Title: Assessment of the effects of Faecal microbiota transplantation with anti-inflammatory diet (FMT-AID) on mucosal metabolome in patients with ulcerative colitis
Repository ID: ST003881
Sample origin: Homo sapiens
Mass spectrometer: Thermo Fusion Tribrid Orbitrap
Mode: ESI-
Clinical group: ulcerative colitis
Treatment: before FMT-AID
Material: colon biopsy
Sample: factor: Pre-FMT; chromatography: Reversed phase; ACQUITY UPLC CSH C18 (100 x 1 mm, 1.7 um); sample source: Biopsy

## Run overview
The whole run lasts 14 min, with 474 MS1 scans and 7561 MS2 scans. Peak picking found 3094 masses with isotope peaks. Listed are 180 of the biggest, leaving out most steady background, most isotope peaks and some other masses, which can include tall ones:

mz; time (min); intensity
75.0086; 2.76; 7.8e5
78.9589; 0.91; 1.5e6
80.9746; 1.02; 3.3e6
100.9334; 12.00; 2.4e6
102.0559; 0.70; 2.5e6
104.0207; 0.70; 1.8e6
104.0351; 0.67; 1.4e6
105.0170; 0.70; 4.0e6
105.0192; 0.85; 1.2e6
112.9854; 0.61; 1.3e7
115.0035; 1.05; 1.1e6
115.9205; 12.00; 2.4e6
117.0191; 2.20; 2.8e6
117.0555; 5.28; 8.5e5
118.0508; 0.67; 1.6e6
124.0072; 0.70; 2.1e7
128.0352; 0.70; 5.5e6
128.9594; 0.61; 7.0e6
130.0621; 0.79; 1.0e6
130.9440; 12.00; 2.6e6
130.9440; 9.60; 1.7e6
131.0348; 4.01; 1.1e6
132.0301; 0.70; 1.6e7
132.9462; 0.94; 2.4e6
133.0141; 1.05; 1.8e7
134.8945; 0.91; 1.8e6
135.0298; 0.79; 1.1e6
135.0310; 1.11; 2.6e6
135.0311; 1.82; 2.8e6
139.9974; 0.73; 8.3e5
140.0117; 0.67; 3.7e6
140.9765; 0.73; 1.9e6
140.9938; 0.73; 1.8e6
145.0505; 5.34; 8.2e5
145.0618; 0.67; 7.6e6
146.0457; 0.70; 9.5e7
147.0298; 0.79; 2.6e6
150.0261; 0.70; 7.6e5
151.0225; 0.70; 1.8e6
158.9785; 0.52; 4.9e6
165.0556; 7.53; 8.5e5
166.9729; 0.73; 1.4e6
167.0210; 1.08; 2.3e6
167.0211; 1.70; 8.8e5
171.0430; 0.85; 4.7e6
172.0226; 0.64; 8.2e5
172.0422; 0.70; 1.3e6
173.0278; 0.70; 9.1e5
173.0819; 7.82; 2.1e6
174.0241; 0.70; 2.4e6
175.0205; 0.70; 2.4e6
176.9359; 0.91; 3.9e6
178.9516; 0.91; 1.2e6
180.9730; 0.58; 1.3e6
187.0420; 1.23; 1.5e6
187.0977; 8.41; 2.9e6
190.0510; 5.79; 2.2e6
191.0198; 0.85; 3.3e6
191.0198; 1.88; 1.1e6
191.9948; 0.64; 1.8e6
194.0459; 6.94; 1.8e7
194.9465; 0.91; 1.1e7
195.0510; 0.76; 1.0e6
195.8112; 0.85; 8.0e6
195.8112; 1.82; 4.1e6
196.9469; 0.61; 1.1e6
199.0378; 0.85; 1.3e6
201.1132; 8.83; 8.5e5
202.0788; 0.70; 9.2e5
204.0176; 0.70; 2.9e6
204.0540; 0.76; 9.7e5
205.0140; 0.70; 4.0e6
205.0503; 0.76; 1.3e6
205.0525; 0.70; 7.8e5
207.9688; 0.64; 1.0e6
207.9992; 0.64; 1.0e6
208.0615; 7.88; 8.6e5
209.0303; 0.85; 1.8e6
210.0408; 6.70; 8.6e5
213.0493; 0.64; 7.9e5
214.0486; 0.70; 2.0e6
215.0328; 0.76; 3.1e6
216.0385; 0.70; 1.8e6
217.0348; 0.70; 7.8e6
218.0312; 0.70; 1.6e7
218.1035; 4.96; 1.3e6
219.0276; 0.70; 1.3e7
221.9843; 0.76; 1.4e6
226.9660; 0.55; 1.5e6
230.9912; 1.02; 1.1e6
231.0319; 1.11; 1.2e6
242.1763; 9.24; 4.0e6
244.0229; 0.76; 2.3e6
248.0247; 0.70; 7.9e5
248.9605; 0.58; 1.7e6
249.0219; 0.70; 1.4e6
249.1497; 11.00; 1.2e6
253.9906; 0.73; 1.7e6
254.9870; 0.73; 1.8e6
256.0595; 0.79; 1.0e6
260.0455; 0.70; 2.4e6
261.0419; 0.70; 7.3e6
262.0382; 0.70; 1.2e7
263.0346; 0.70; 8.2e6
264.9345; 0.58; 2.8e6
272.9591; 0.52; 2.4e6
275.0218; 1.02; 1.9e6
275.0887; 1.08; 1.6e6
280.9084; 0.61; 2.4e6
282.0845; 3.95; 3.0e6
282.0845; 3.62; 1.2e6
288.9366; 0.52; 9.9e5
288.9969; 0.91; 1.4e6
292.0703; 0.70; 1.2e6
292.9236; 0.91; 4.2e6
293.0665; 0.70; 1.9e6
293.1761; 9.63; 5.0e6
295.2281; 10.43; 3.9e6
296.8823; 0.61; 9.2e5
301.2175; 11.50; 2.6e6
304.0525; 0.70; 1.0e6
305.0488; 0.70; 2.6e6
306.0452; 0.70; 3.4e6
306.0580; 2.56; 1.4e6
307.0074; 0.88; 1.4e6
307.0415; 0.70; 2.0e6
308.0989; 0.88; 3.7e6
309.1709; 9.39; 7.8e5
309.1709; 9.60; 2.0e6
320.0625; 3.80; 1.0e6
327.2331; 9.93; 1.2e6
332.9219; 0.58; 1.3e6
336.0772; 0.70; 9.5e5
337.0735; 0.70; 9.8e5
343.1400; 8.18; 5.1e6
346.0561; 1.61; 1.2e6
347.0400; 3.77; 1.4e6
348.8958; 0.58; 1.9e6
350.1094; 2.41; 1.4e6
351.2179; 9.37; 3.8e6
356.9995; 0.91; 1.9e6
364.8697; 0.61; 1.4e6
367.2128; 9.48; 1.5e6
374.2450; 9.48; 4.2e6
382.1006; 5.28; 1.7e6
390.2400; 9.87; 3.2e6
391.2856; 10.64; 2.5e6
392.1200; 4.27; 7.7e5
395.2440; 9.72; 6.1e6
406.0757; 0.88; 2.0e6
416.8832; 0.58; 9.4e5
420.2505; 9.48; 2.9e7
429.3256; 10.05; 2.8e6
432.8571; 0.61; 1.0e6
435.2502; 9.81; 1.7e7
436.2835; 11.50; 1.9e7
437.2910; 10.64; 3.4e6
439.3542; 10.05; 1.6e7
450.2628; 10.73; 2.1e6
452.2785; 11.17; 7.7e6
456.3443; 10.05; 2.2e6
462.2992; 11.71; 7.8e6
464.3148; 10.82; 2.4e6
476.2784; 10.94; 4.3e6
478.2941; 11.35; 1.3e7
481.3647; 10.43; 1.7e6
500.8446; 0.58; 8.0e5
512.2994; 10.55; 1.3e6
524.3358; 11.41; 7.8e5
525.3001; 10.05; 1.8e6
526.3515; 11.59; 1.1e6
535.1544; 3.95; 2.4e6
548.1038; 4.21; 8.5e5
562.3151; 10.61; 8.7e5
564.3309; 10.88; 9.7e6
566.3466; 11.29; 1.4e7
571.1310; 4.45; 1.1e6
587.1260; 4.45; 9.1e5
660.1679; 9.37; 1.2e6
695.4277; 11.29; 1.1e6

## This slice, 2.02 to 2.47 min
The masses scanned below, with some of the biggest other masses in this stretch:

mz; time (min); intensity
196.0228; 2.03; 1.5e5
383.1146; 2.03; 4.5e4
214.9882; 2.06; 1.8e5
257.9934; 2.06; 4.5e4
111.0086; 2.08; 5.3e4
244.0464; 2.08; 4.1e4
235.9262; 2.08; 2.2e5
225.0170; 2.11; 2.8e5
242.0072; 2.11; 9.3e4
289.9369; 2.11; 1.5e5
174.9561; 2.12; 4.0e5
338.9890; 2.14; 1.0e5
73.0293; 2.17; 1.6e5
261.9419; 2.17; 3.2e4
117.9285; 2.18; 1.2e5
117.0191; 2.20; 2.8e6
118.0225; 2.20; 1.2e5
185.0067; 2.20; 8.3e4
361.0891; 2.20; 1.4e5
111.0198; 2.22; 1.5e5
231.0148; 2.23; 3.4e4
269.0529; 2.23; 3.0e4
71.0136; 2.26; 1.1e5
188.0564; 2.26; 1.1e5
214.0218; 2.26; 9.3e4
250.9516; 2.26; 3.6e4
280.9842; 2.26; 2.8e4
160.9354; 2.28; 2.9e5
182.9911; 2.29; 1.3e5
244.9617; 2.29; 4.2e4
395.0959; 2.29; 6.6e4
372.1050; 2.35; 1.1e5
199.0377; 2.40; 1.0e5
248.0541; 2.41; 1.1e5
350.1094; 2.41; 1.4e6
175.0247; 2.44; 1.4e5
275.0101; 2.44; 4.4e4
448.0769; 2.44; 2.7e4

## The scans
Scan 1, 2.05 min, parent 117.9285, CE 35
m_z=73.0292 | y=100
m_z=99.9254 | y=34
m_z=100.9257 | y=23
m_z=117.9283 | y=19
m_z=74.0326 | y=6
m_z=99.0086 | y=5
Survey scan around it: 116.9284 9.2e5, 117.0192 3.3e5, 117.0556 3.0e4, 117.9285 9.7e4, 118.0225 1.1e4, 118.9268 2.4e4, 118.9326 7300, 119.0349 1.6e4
Reads as inorganic or metal-containing ion. A better scan would help confirm this. Estimated probability 0.78.

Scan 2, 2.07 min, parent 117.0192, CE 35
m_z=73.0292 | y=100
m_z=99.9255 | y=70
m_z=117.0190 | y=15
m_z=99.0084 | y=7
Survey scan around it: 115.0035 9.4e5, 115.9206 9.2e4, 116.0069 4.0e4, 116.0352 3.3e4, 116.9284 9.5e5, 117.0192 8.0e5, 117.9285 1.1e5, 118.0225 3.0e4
Likely Succinic acid, O=C(O)CCC(=O)O (C4H6O4, [M-H]-). Estimated probability 0.75. The spectrum may be mixed.
Peak assignments:
  73.0292 C3H5O2- (loss of CO2)
  99.0084 C4H3O3- (loss of H2O)
  117.0190 C4H5O4- (precursor)
Ranked candidates for C4H6O4 [M-H]-:
  Succinic acid, O=C(O)CCC(=O)O (0.75)
  other (0.25)

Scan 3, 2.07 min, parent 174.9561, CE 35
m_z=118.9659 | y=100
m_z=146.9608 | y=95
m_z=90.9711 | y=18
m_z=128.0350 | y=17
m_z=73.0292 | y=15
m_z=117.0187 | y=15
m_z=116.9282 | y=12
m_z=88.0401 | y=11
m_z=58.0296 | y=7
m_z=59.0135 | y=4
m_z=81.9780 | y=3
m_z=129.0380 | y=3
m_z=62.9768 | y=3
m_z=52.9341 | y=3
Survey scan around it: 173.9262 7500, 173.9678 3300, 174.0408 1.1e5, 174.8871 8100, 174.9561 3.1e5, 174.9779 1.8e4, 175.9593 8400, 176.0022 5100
Reads as inorganic or metal-containing ion. Estimated probability 0.80.

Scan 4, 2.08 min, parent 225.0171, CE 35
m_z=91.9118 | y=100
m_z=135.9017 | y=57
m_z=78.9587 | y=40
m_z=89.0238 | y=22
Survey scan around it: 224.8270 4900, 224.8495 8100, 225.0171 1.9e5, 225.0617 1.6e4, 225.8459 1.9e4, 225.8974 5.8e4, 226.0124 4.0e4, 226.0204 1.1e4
Tentative composition C6H10O7P-. A better scan would help confirm this. Some main peaks are unassigned, so the spectrum may be mixed.

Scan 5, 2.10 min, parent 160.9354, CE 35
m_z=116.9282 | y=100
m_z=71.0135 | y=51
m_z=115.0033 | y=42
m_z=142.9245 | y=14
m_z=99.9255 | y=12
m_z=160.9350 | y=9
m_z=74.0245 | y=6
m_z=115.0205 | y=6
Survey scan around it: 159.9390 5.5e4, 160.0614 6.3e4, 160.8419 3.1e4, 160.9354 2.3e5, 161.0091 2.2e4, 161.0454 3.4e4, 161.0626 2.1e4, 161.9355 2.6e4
Probably not a sample metabolite as such: iron adduct ion, FeCH3N3OS-. Estimated probability 0.95.

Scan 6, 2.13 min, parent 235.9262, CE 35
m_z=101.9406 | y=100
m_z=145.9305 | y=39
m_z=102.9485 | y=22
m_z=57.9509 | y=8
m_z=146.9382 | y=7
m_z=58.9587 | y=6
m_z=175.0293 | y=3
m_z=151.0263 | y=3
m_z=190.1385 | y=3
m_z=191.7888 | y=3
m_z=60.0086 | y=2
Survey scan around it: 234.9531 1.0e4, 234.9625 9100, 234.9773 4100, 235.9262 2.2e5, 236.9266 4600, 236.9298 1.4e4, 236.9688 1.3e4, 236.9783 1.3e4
Reads as inorganic or metal-containing ion. Estimated probability 0.80.

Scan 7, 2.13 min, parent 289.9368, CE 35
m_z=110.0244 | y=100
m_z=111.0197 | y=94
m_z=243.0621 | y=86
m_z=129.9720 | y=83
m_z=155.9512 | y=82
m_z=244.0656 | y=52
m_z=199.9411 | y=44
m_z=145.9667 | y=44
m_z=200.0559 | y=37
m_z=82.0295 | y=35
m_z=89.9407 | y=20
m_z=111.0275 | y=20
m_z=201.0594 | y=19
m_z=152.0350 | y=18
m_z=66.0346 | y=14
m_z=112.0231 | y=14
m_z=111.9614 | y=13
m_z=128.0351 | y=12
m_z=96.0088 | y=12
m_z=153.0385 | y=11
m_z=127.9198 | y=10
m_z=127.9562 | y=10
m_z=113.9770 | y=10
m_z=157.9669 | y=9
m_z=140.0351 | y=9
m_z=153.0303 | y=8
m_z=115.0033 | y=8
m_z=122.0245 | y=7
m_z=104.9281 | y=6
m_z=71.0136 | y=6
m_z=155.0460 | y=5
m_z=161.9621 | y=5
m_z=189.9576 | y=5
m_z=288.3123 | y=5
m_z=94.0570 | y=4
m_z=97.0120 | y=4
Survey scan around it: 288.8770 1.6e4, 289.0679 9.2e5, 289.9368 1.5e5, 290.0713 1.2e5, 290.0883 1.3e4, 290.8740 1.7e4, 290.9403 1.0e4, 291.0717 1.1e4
Reads as inorganic or metal-containing ion. A better scan would help confirm this. Estimated probability 0.78.

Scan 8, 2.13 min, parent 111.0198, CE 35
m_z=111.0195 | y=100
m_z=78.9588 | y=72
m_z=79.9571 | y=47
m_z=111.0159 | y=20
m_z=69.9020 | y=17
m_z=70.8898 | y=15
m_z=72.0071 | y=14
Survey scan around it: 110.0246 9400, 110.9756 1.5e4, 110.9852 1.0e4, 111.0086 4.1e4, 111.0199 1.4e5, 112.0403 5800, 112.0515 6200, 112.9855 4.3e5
Reads as inorganic or metal-containing ion. Estimated probability 0.65.

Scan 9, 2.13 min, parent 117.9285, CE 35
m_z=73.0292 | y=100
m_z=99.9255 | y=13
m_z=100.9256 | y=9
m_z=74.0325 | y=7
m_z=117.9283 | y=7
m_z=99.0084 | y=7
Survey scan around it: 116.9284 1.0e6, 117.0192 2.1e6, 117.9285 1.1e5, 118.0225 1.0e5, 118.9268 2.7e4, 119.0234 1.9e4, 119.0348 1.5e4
Reads as inorganic or metal-containing ion. A better scan would help confirm this. Estimated probability 0.78. The spectrum may be mixed.

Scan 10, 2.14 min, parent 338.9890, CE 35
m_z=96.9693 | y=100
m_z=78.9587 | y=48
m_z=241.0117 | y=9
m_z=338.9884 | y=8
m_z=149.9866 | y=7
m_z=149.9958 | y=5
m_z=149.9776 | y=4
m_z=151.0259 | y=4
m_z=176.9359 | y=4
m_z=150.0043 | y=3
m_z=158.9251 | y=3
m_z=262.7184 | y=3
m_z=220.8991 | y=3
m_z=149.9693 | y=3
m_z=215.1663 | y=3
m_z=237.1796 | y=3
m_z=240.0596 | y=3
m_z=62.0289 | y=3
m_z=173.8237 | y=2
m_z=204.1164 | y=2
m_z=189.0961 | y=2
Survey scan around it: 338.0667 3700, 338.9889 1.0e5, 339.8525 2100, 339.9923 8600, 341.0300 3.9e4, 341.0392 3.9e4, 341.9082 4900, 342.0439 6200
Tentative composition C6H13O12P2-. This spectrum alone may not be enough to confirm it. Estimated probability 0.84.
Peak assignments:
  78.9587 O3P-
  96.9693 H2O4P-
  241.0117 C6H10O8P- (loss of H3PO4)
  338.9884 C6H13O12P2- (precursor)
Ranked candidates:
  1,6-di-O-phosphono-fructose, O=C(COP(=O)(O)O)C(O)C(O)C(O)COP(=O)(O)O as [M-H]- (0.27)
  Dihydroxyacetone phosphate, O=C(CO)COP(=O)(O)O as [2M-H]- (0.14)
  Fosfructose, O=P(O)(O)OCC1OC(O)(COP(=O)(O)O)C(O)C1O as [M-H]- (0.10)
  other (0.49)

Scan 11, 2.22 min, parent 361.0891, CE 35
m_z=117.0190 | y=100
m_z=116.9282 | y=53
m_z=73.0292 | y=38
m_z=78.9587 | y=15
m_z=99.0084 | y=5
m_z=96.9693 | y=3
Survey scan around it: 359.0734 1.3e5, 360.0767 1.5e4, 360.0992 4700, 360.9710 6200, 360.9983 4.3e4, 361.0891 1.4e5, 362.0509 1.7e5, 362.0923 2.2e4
No confident match or formula.

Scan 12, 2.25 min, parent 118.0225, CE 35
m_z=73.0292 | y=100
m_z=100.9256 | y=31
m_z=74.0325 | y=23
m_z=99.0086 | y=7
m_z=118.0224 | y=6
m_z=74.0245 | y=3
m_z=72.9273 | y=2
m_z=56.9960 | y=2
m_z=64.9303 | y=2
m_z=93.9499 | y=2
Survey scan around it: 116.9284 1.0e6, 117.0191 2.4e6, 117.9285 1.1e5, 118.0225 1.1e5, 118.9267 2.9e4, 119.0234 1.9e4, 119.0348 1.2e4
Unassigned. The spectrum may be mixed.

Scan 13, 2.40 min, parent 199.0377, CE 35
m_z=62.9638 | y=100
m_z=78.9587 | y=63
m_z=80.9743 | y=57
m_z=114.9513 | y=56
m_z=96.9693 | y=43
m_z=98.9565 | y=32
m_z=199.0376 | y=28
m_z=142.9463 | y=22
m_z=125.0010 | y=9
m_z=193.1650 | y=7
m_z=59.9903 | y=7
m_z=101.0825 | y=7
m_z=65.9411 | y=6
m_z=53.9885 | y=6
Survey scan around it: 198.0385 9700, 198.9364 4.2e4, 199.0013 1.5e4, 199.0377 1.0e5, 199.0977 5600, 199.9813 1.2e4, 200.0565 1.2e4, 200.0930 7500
C5H12O6P-; most likely C5H13O6P as [M-H]-. No structure assigned. Estimated probability 0.93.
Peak assignments:
  78.9587 O3P-
  80.9743 H2O3P-
  96.9693 H2O4P-
  125.0010 C2H6O4P- (loss of C3H6O2)
  199.0376 C5H12O6P- (precursor)
Ranked candidates for C5H13O6P [M-H]-:
  [(2R,3S)-2,3,4-trihydroxypentyl] dihydrogen phosphite, CC(O)C(O)C(O)COP(O)O (0.10)
  OCC(CO)(CO)COP(O)O (0.04)
  other (0.86)

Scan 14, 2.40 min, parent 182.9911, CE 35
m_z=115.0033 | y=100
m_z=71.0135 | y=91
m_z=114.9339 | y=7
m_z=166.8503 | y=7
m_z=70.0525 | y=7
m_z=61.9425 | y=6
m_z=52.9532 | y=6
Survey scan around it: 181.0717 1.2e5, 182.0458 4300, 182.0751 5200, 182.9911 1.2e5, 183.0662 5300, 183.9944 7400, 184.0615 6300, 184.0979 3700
Ion formula C5H4NaO6-; adduct and structure open. Another ion of the same compound would help confirm this. Estimated probability 0.90.
Peak assignments:
  71.0135 C3H3O2-
  115.0033 C4H3O4- (loss of CHNaO2)

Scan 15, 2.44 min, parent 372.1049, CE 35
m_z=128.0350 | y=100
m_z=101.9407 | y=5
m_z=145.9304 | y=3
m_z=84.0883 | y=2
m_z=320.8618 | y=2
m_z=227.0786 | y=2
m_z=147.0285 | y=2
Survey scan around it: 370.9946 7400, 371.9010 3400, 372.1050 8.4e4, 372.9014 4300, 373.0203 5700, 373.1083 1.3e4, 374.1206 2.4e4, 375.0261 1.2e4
Ranked ion formulas (unconfirmed): C14H18N3O9-, score 0.91. The first would be C14H19N3O9 as [M-H]-.

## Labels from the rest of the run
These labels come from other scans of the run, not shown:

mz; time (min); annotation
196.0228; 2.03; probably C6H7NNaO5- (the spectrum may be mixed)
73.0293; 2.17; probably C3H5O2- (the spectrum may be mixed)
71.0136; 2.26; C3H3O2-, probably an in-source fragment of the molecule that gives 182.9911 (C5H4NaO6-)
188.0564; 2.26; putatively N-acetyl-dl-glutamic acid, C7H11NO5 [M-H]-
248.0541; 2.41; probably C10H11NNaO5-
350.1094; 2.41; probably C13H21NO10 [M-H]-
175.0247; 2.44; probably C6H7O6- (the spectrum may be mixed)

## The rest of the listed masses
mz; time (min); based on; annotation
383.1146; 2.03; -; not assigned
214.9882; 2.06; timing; probably [M+Cl]- of the molecule that gives 225.0170 (tentatively C5H9O5P)
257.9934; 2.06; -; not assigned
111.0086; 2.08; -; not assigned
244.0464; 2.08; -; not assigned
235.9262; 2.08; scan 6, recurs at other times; probably an inorganic or metal-containing ion (perhaps background, or a peak's tail)
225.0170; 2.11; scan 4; tentatively C6H10O7P- (the spectrum may be mixed), which with 214.9882 and 242.0072 fits [M+HCOO]- of C5H9O5P
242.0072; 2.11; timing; probably [M+NO3]- of the molecule that gives 225.0170 (tentatively C5H9O5P)
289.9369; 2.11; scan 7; probably an inorganic or metal-containing ion
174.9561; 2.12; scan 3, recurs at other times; probably an inorganic or metal-containing ion (perhaps background, or a peak's tail)
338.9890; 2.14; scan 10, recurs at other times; tentatively C6H13O12P2- (perhaps background, or a peak's tail)
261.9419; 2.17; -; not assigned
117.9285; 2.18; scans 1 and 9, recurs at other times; probably an inorganic or metal-containing ion (perhaps background, or a peak's tail)
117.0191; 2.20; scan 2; likely Succinic acid, C4H6O4 [M-H]- (the spectrum may be mixed)
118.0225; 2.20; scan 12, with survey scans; probably an isotope peak of 117.0191
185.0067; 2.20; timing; probably [M-H+HCOONa]- of the molecule that gives 117.0191 (likely Succinic acid)
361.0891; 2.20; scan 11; not assigned
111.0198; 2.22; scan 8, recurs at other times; probably an inorganic or metal-containing ion (perhaps background, or a peak's tail)
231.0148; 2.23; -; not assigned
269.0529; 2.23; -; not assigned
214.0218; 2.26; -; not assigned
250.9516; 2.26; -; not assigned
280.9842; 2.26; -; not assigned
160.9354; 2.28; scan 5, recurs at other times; probably an iron adduct ion (perhaps background, or a peak's tail)
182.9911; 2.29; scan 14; probably C5H4NaO6-
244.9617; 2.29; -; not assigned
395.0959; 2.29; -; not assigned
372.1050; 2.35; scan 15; not assigned
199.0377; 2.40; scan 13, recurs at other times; probably C5H13O6P [M-H]- (perhaps background, or a peak's tail)
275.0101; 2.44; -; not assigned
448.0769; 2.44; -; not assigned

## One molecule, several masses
- At 2.11 min, 3 masses probably come from one molecule, C5H9O5P: 225.0170 [M+HCOO]-, 214.9882 [M+Cl]- and 242.0072 [M+NO3]-.
- At 2.20 min, 2 masses probably come from one molecule, likely Succinic acid (C4H6O4): 117.0191 [M-H]- and 185.0067 [M-H+HCOONa]-.